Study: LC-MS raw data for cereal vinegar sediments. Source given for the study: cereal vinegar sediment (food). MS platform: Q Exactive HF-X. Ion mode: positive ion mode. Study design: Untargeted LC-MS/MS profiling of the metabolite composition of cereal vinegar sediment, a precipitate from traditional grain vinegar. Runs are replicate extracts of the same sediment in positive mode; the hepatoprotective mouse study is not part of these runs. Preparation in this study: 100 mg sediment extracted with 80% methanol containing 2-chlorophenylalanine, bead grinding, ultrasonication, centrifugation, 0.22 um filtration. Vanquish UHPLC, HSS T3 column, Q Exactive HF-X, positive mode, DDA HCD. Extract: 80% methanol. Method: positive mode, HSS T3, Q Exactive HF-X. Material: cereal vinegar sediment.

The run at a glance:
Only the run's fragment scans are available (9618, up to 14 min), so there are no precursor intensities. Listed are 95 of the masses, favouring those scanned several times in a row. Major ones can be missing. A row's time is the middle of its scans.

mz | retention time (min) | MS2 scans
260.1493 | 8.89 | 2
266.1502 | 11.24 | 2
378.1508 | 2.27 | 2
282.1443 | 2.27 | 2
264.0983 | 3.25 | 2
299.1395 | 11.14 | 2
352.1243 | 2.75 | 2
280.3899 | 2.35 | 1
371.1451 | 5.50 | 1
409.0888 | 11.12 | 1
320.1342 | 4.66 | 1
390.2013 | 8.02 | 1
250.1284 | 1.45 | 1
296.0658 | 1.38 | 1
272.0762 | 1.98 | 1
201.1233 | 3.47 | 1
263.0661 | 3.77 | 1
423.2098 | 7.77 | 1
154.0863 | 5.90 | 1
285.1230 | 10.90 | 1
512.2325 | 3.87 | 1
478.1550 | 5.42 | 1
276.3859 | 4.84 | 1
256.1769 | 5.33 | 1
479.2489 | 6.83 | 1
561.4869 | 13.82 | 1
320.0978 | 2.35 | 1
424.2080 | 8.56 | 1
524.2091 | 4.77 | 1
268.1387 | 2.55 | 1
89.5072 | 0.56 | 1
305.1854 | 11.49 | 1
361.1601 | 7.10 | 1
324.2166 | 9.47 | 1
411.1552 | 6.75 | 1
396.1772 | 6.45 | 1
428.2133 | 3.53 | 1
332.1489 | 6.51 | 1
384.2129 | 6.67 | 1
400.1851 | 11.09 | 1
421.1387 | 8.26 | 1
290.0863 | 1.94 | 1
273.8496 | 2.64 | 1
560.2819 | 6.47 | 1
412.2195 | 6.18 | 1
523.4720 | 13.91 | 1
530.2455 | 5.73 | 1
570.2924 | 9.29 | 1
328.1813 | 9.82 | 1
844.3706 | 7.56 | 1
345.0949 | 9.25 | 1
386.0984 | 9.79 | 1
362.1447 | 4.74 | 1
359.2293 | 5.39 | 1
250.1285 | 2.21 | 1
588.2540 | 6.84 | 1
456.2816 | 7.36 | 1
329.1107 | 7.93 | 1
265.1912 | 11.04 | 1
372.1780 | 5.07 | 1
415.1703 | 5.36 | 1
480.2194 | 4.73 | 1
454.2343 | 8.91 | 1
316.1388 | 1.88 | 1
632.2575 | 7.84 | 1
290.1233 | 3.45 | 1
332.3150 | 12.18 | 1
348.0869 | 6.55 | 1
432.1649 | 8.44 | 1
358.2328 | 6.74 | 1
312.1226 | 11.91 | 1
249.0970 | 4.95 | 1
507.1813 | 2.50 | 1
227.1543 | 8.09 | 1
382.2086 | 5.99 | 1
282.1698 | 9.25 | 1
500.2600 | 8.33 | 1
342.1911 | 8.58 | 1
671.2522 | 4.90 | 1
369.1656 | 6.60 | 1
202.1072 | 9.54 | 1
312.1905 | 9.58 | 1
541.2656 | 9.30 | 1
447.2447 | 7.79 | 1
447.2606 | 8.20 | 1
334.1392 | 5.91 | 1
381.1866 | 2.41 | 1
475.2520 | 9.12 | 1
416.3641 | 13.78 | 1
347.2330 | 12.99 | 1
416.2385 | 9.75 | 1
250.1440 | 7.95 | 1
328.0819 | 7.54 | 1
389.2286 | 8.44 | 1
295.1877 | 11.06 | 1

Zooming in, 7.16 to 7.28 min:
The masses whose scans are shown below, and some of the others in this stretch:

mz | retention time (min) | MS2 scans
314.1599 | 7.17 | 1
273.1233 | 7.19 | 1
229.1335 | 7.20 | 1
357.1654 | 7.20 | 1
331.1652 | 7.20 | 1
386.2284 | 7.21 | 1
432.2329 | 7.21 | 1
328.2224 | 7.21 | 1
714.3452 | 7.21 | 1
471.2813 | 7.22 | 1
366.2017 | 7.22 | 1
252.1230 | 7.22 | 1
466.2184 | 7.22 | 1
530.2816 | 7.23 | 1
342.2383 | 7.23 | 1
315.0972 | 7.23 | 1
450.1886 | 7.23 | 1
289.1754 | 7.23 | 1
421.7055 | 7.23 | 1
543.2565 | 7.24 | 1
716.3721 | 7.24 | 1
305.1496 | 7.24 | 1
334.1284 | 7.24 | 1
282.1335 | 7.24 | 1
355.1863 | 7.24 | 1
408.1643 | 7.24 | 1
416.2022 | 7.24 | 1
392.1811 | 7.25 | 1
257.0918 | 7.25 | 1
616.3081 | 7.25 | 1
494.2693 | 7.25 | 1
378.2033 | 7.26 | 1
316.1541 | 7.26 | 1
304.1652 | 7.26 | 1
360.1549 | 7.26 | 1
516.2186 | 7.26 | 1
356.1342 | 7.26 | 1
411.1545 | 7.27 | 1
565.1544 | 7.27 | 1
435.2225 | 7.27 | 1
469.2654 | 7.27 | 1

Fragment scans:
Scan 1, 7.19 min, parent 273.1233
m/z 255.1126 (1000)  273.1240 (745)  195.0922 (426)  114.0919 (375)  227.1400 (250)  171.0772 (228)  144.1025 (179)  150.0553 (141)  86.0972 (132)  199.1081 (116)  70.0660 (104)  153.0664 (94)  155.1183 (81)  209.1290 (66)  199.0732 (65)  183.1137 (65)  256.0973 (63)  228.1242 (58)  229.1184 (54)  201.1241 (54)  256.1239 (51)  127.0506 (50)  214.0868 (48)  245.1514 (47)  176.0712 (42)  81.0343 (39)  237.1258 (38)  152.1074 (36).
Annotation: Likely formula C15H16N2O3 ([M+H]+, ion C15H17N2O3+).

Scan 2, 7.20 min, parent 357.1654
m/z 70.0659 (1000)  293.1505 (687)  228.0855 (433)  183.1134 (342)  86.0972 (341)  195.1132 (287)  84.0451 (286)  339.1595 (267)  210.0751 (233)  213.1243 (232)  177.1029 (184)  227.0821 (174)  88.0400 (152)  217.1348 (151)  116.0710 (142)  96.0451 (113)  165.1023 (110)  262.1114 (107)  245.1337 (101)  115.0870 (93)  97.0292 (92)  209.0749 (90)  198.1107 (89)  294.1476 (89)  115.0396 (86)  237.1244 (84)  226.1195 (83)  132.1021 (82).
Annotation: Mass differences fit CH2O2 + H2O to 293.1505, C6H10O5 to 195.1132, C6H12O6 to 177.1029. Small ions: 116.0710 C5H10NO2+, 115.0870 C5H11N2O+, 115.0396 C5H7O3+, 97.0292 C5H5O2+, 96.0451 C5H6NO+, 88.0400 C3H6NO2+, 86.0972 C5H12N+, 84.0451 C4H6NO+, 70.0659 C4H8N+. No confident formula. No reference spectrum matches.

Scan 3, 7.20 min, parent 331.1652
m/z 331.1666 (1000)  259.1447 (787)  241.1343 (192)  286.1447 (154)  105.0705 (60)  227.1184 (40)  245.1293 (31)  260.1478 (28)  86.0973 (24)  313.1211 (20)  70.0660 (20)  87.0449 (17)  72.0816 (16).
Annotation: Mass differences fit CH3NO to 286.1447. Formula candidates: C18H23N2O4+, score 0.69. The first would be C18H22N2O4 as [M+H]+. Under C18H23N2O4+: assigned product ions: 286.1447 C17H20NO3+, 259.1447 C15H19N2O2+, 241.1343 C15H17N2O+, 227.1184 C14H15N2O+, 105.0705 C8H9+. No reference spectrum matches.

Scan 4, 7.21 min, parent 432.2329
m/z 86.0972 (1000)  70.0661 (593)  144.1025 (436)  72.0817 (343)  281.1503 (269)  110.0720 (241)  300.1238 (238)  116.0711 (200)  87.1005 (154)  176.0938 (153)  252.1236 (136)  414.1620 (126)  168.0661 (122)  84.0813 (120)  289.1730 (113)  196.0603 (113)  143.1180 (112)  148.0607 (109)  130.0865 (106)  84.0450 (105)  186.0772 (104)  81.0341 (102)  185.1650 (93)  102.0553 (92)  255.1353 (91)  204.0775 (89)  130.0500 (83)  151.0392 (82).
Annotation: Small ions: 168.0661 C8H10NO3+, 144.1025 C7H14NO2+, 130.0865 C6H12NO2+, 130.0500 C5H8NO3+, 116.0711 C5H10NO2+, 110.0720 C5H8N3+, 102.0553 C4H8NO2+, 86.0972 C5H12N+, 84.0813 C5H10N+, 84.0450 C4H6NO+, 81.0341 C5H5O+, 72.0817 C4H10N+, 70.0661 C4H8N+. No confident formula. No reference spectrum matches.

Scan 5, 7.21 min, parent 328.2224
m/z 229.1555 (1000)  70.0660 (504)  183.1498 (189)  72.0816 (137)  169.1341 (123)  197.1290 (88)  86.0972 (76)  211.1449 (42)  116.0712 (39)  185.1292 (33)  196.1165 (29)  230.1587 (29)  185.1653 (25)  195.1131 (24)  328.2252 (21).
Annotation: [M+H]+ of C16H29N3O4; a weak lead is Diprotin B, CC(C)CC(NC(=O)C1CCCN1C(=O)C(N)C(C)C)C(=O)O or something close to it. Class: Carboxylic acids and derivatives.
Peak assignments: 70.0660 = C4H8N+; 72.0816 = C4H10N+; 86.0972 = C5H12N+; 169.1341 = C9H17N2O+; 183.1498 = C10H19N2O+; 197.1290 = C10H17N2O2+; 211.1449 = C11H19N2O2+; 229.1555 = C11H21N2O3+ (C5H9NO lost); 328.2252 = C16H30N3O4+ precursor
Chance of each structure for C16H29N3O4 [M+H]+: Diprotin B, CC(C)CC(NC(=O)C1CCCN1C(=O)C(N)C(C)C)C(=O)O: 0.30; CCC(C)C(NC(=O)C1CCCN1C(=O)C(N)C(C)C)C(=O)O: 0.11; other: 0.59

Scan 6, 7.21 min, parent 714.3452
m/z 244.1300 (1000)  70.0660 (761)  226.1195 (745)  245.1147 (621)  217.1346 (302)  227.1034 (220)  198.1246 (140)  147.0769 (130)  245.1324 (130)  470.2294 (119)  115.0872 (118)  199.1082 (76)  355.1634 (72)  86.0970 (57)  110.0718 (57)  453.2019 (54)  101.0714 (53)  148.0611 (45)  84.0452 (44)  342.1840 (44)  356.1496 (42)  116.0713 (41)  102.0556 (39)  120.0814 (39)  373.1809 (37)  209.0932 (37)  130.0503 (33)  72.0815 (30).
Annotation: Small ions: 147.0769 C5H11N2O3+, 115.0872 C5H11N2O+, 110.0718 C5H8N3+, 101.0714 C4H9N2O+, 86.0970 C5H12N+, 70.0660 C4H8N+. No confident formula. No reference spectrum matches.

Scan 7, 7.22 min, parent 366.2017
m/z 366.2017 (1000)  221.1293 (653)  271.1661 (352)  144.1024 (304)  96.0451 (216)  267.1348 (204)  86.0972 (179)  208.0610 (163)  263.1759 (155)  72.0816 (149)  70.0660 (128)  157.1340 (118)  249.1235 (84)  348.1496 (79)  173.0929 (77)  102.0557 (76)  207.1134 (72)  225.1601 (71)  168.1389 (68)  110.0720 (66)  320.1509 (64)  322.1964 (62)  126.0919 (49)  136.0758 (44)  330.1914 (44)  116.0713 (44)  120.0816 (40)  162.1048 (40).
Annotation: Small ions: 173.0929 C7H13N2O3+, 168.1389 C10H18NO+, 157.1340 C8H17N2O+, 144.1024 C7H14NO2+, 126.0919 C7H12NO+, 120.0816 C8H10N+, 116.0713 C5H10NO2+, 110.0720 C5H8N3+, 102.0557 C4H8NO2+, 96.0451 C5H6NO+, 86.0972 C5H12N+, 72.0816 C4H10N+, 70.0660 C4H8N+. Formula candidates: C18H28N3O5+, score 0.32. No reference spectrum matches.

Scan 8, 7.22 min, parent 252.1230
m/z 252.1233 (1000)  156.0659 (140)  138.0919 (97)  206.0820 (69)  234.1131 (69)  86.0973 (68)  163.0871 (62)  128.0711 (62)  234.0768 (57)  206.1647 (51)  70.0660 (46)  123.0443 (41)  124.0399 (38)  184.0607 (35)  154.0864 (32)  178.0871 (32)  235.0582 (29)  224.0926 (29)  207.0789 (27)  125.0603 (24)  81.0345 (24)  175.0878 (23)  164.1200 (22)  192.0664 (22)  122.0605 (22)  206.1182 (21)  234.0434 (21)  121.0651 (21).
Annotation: Likely formula C13H17NO4 ([M+H]+, ion C13H18NO4+).
Peak assignments: 70.0660 = C4H8N+; 81.0345 = C5H5O+; 86.0973 = C5H12N+; 121.0651 = C8H9O+; 122.0605 = C7H8NO+; 123.0443 = C7H7O2+; 124.0399 = C6H6NO2+; 125.0603 = C7H9O2+; 128.0711 = C6H10NO2+; 138.0919 = C8H12NO+; 154.0864 = C8H12NO2+ (C5H6O2 lost); 156.0659 = C7H10NO3+ (C6H8O lost); 164.1200 = C11H16O+•; 178.0871 = C10H12NO2+ (C3H6O2 lost); 184.0607 = C8H10NO4+ (C5H8 lost); 192.0664 = C10H10NO3+ (C3H8O lost); 206.0820 = C11H12NO3+ (C2H6O lost); 206.1182 = C12H16NO2+ (CH2O2 lost); 224.0926 = C11H14NO4+ (C2H4 lost); 234.1131 = C13H16NO3+ (H2O lost); 252.1233 = C13H18NO4+ precursor

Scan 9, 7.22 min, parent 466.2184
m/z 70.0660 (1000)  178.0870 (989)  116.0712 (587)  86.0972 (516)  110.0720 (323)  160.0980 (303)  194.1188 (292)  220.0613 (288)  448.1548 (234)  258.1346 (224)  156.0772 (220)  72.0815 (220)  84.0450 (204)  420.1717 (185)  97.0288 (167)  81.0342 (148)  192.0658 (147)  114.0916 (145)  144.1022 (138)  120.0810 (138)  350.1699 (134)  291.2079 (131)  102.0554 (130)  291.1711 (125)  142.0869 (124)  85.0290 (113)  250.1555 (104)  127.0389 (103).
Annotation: Small ions: 160.0980 C7H14NO3+, 156.0772 C6H10N3O2+, 142.0869 C7H12NO2+, 120.0810 C8H10N+, 116.0712 C5H10NO2+, 114.0916 C6H12NO+, 110.0720 C5H8N3+, 102.0554 C4H8NO2+, 97.0288 C5H5O2+, 86.0972 C5H12N+, 85.0290 C4H5O2+, 84.0450 C4H6NO+, 81.0342 C5H5O+, 72.0815 C4H10N+, 70.0660 C4H8N+. Formula candidates: C22H32N3O8+, score 0.49. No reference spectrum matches.

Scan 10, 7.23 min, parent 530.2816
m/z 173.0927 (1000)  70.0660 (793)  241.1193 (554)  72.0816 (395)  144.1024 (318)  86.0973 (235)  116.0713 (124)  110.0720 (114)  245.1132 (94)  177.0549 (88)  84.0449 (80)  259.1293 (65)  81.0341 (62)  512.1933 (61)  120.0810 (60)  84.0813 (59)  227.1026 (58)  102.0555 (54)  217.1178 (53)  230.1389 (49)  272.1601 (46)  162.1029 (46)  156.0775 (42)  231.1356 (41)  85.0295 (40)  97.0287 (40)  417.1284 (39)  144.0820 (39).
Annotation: Small ions: 173.0927 C7H13N2O3+, 144.1024 C7H14NO2+, 120.0810 C8H10N+, 116.0713 C5H10NO2+, 110.0720 C5H8N3+, 102.0555 C4H8NO2+, 86.0973 C5H12N+, 84.0813 C5H10N+, 84.0449 C4H6NO+, 81.0341 C5H5O+, 72.0816 C4H10N+, 70.0660 C4H8N+. Formula candidates: C23H40N5O9+, score 0.08. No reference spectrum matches.

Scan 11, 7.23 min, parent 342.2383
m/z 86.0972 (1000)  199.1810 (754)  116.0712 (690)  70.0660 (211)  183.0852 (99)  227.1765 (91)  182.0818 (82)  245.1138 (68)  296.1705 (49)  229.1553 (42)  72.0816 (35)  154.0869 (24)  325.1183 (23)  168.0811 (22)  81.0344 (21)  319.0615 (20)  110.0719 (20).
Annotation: [M+H]+ of C17H31N3O4; a weak lead is Ile-Ile-Pro, CCC(C)C(N)C(=O)NC(C(=O)N1CCCC1C(=O)O)C(C)CC or something close to it.
Peak assignments: 70.0660 = C4H8N+; 86.0972 = C5H12N+; 116.0712 = C5H10NO2+; 182.0818 = C9H12NO3+; 199.1810 = C11H23N2O+; 227.1765 = C12H23N2O2+; 229.1553 = C11H21N2O3+
Chance of each structure for C17H31N3O4 [M+H]+: Ile-Ile-Pro, CCC(C)C(N)C(=O)NC(C(=O)N1CCCC1C(=O)O)C(C)CC: 0.25; Ile-Leu-Pro, CCC(C)C(N)C(=O)NC(CC(C)C)C(=O)N1CCCC1C(=O)O: 0.08; Leu-Ile-Pro, CCC(C)C(NC(=O)C(N)CC(C)C)C(=O)N1CCCC1C(=O)O: 0.05; Leu-Leu-Pro, CC(C)CC(N)C(=O)NC(CC(C)C)C(=O)N1CCCC1C(=O)O: 0.05; other: 0.57

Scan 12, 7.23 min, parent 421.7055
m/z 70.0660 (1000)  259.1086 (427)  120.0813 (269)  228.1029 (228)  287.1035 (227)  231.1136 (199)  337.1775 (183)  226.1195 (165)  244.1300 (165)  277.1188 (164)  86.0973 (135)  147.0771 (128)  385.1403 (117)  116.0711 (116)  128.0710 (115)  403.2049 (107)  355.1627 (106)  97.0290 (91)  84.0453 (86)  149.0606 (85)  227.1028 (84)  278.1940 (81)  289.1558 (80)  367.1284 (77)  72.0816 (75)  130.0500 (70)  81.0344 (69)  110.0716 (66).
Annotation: Small ions: 147.0771 C5H11N2O3+, 130.0500 C5H8NO3+, 128.0710 C6H10NO2+, 120.0813 C8H10N+, 116.0711 C5H10NO2+, 110.0716 C5H8N3+, 97.0290 C5H5O2+, 86.0973 C5H12N+, 84.0453 C4H6NO+, 81.0344 C5H5O+, 72.0816 C4H10N+, 70.0660 C4H8N+. No confident formula. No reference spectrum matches.

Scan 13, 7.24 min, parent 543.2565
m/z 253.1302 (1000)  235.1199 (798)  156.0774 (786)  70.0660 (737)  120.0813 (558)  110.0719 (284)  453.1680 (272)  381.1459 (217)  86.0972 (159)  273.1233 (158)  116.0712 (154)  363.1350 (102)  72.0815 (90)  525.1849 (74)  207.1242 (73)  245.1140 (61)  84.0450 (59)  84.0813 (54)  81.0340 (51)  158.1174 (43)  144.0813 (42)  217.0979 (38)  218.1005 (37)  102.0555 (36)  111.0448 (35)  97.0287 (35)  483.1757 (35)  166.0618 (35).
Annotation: Small ions: 156.0774 C6H10N3O2+, 120.0813 C8H10N+, 116.0712 C5H10NO2+, 110.0719 C5H8N3+, 86.0972 C5H12N+, 84.0813 C5H10N+, 84.0450 C4H6NO+, 81.0340 C5H5O+, 72.0815 C4H10N+, 70.0660 C4H8N+. No confident formula. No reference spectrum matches.

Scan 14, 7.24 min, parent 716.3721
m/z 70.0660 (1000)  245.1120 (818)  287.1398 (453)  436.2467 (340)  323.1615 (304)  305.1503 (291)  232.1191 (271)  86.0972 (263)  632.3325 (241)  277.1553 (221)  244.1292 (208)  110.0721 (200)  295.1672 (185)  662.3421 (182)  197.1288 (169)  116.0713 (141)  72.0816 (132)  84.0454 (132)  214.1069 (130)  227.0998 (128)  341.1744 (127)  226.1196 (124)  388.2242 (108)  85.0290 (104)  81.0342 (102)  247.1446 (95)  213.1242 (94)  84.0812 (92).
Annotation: Mass differences fit 3 H2O to 662.3421. Small ions: 116.0713 C5H10NO2+, 110.0721 C5H8N3+, 86.0972 C5H12N+, 85.0290 C4H5O2+, 84.0812 C5H10N+, 84.0454 C4H6NO+, 81.0342 C5H5O+, 72.0816 C4H10N+, 70.0660 C4H8N+. No confident formula. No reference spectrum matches.

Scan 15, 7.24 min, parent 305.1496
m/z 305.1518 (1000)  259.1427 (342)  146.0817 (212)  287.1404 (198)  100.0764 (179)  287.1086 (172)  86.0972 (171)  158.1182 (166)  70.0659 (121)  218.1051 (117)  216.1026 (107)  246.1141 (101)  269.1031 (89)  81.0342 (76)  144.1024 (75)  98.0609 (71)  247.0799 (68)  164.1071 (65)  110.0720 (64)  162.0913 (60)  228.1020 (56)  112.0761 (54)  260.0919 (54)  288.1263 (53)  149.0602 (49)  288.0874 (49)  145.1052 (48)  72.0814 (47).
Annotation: Best ion formula, uncertain: C16H21N2O4+.
Peak assignments: 70.0659 = C4H8N+; 72.0814 = C4H10N+; 81.0342 = C5H5O+; 86.0972 = C5H12N+; 98.0609 = C5H8NO+; 100.0764 = C5H10NO+; 112.0761 = C6H10NO+; 144.1024 = C7H14NO2+; 146.0817 = C6H12NO3+; 149.0602 = C9H9O2+; 158.1182 = C8H16NO2+; 162.0913 = C10H12NO+; 164.1071 = C10H14NO+; 216.1026 = C13H14NO2+ (C3H7NO2 lost); 218.1051 = C12H14N2O2+•; 228.1020 = C14H14NO2+ (C2H7NO2 lost); 246.1141 = C14H16NO3+ (C2H5NO lost); 260.0919 = C14H14NO4+ (C2H7N lost); 287.1404 = C16H19N2O3+ (H2O lost); 305.1518 = C16H21N2O4+ precursor

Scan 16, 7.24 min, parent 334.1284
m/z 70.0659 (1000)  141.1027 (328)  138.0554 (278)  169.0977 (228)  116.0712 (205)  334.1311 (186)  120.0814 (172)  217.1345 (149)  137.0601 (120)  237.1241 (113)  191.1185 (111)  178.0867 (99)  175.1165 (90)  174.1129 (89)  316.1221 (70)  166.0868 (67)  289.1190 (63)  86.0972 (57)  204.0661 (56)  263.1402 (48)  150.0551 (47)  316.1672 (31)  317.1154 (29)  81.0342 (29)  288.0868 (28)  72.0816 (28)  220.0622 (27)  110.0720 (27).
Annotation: Small ions: 169.0977 C8H13N2O2+, 141.1027 C7H13N2O+, 138.0554 C7H8NO2+, 120.0814 C8H10N+, 116.0712 C5H10NO2+, 86.0972 C5H12N+, 70.0659 C4H8N+. No confident formula. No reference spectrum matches.

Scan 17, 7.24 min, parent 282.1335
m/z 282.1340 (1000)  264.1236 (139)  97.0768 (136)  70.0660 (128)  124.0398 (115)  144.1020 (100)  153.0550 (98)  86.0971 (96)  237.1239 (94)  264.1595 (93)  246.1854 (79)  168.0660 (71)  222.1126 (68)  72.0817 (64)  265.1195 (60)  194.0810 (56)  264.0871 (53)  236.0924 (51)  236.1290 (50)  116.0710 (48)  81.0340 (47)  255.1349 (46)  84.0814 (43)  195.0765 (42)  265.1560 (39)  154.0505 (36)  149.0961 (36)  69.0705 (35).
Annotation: The ion is C14H20NO5+.
Peak assignments: 69.0705 = C5H9+; 70.0660 = C4H8N+; 72.0817 = C4H10N+; 81.0340 = C5H5O+; 84.0814 = C5H10N+; 86.0971 = C5H12N+; 116.0710 = C5H10NO2+; 124.0398 = C6H6NO2+; 144.1020 = C7H14NO2+; 149.0961 = C10H13O+; 153.0550 = C8H9O3+; 154.0505 = C7H8NO3+; 168.0660 = C8H10NO3+; 222.1126 = C12H16NO3+ (C2H4O2 lost); 236.0924 = C12H14NO4+ (C2H6O lost); 236.1290 = C13H18NO3+ (CH2O2 lost); 264.1236 = C14H18NO4+ (H2O lost); 282.1340 = C14H20NO5+ precursor

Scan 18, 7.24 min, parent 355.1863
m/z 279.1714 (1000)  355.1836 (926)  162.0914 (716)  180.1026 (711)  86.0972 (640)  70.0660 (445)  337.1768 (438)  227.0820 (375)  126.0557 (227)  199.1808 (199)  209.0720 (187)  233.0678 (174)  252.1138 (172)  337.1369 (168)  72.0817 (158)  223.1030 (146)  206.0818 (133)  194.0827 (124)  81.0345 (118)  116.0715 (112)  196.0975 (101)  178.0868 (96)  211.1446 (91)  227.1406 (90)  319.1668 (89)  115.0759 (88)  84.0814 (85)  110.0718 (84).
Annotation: Mass differences fit H2O to 337.1768. Small ions: 126.0557 C6H8NO2+, 116.0715 C5H10NO2+, 115.0759 C6H11O2+, 110.0718 C5H8N3+, 86.0972 C5H12N+, 84.0814 C5H10N+, 81.0345 C5H5O+, 72.0817 C4H10N+, 70.0660 C4H8N+. No confident formula. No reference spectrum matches.

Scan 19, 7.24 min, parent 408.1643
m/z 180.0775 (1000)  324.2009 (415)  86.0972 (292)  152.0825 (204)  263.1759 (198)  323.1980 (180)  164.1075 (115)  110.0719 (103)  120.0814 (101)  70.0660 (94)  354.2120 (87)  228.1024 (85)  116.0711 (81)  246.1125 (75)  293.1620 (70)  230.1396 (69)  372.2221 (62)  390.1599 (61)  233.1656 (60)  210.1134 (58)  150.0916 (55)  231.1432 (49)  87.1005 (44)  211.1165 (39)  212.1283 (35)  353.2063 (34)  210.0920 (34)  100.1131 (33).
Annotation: Small ions: 164.1075 C10H14NO+, 152.0825 C7H10N3O+, 120.0814 C8H10N+, 116.0711 C5H10NO2+, 110.0719 C5H8N3+, 86.0972 C5H12N+, 70.0660 C4H8N+. No confident formula. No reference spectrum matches.

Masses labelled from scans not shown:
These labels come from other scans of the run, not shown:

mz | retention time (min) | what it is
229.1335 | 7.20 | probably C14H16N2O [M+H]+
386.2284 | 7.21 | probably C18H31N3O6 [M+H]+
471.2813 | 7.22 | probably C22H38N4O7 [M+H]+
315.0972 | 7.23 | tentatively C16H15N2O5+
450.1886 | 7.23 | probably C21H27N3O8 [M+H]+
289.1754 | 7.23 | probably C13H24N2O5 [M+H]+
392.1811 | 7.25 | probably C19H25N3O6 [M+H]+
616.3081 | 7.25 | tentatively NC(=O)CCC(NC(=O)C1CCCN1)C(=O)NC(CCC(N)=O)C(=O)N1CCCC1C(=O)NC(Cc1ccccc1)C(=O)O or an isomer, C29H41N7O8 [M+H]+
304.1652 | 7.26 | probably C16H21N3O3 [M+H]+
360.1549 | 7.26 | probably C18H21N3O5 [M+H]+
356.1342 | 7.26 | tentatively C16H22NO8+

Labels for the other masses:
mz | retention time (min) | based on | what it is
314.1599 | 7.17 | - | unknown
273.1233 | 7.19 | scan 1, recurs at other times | probably C15H16N2O3 [M+H]+ (perhaps background, or a peak's tail)
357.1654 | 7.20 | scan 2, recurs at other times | unknown (perhaps background, or a peak's tail)
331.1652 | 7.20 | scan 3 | unknown
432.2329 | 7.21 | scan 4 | unknown
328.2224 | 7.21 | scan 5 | tentatively Diprotin B or an isomer, C16H29N3O4 [M+H]+
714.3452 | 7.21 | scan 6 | unknown
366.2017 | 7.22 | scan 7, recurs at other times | unknown (perhaps background, or a peak's tail)
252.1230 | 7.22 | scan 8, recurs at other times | probably C13H17NO4 [M+H]+ (perhaps background, or a peak's tail)
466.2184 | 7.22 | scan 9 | unknown
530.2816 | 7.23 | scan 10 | unknown
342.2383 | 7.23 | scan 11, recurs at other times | tentatively Ile-Ile-Pro or an isomer, C17H31N3O4 [M+H]+ (perhaps background, or a peak's tail)
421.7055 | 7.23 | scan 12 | unknown
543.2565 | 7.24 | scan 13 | unknown
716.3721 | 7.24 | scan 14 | unknown
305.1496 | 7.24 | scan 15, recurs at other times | tentatively C16H21N2O4+ (perhaps background, or a peak's tail)
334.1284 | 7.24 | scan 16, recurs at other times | unknown (perhaps background, or a peak's tail)
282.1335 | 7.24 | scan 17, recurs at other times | C14H20NO5+ (perhaps background, or a peak's tail)
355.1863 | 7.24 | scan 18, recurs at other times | unknown (perhaps background, or a peak's tail)
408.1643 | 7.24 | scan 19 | unknown
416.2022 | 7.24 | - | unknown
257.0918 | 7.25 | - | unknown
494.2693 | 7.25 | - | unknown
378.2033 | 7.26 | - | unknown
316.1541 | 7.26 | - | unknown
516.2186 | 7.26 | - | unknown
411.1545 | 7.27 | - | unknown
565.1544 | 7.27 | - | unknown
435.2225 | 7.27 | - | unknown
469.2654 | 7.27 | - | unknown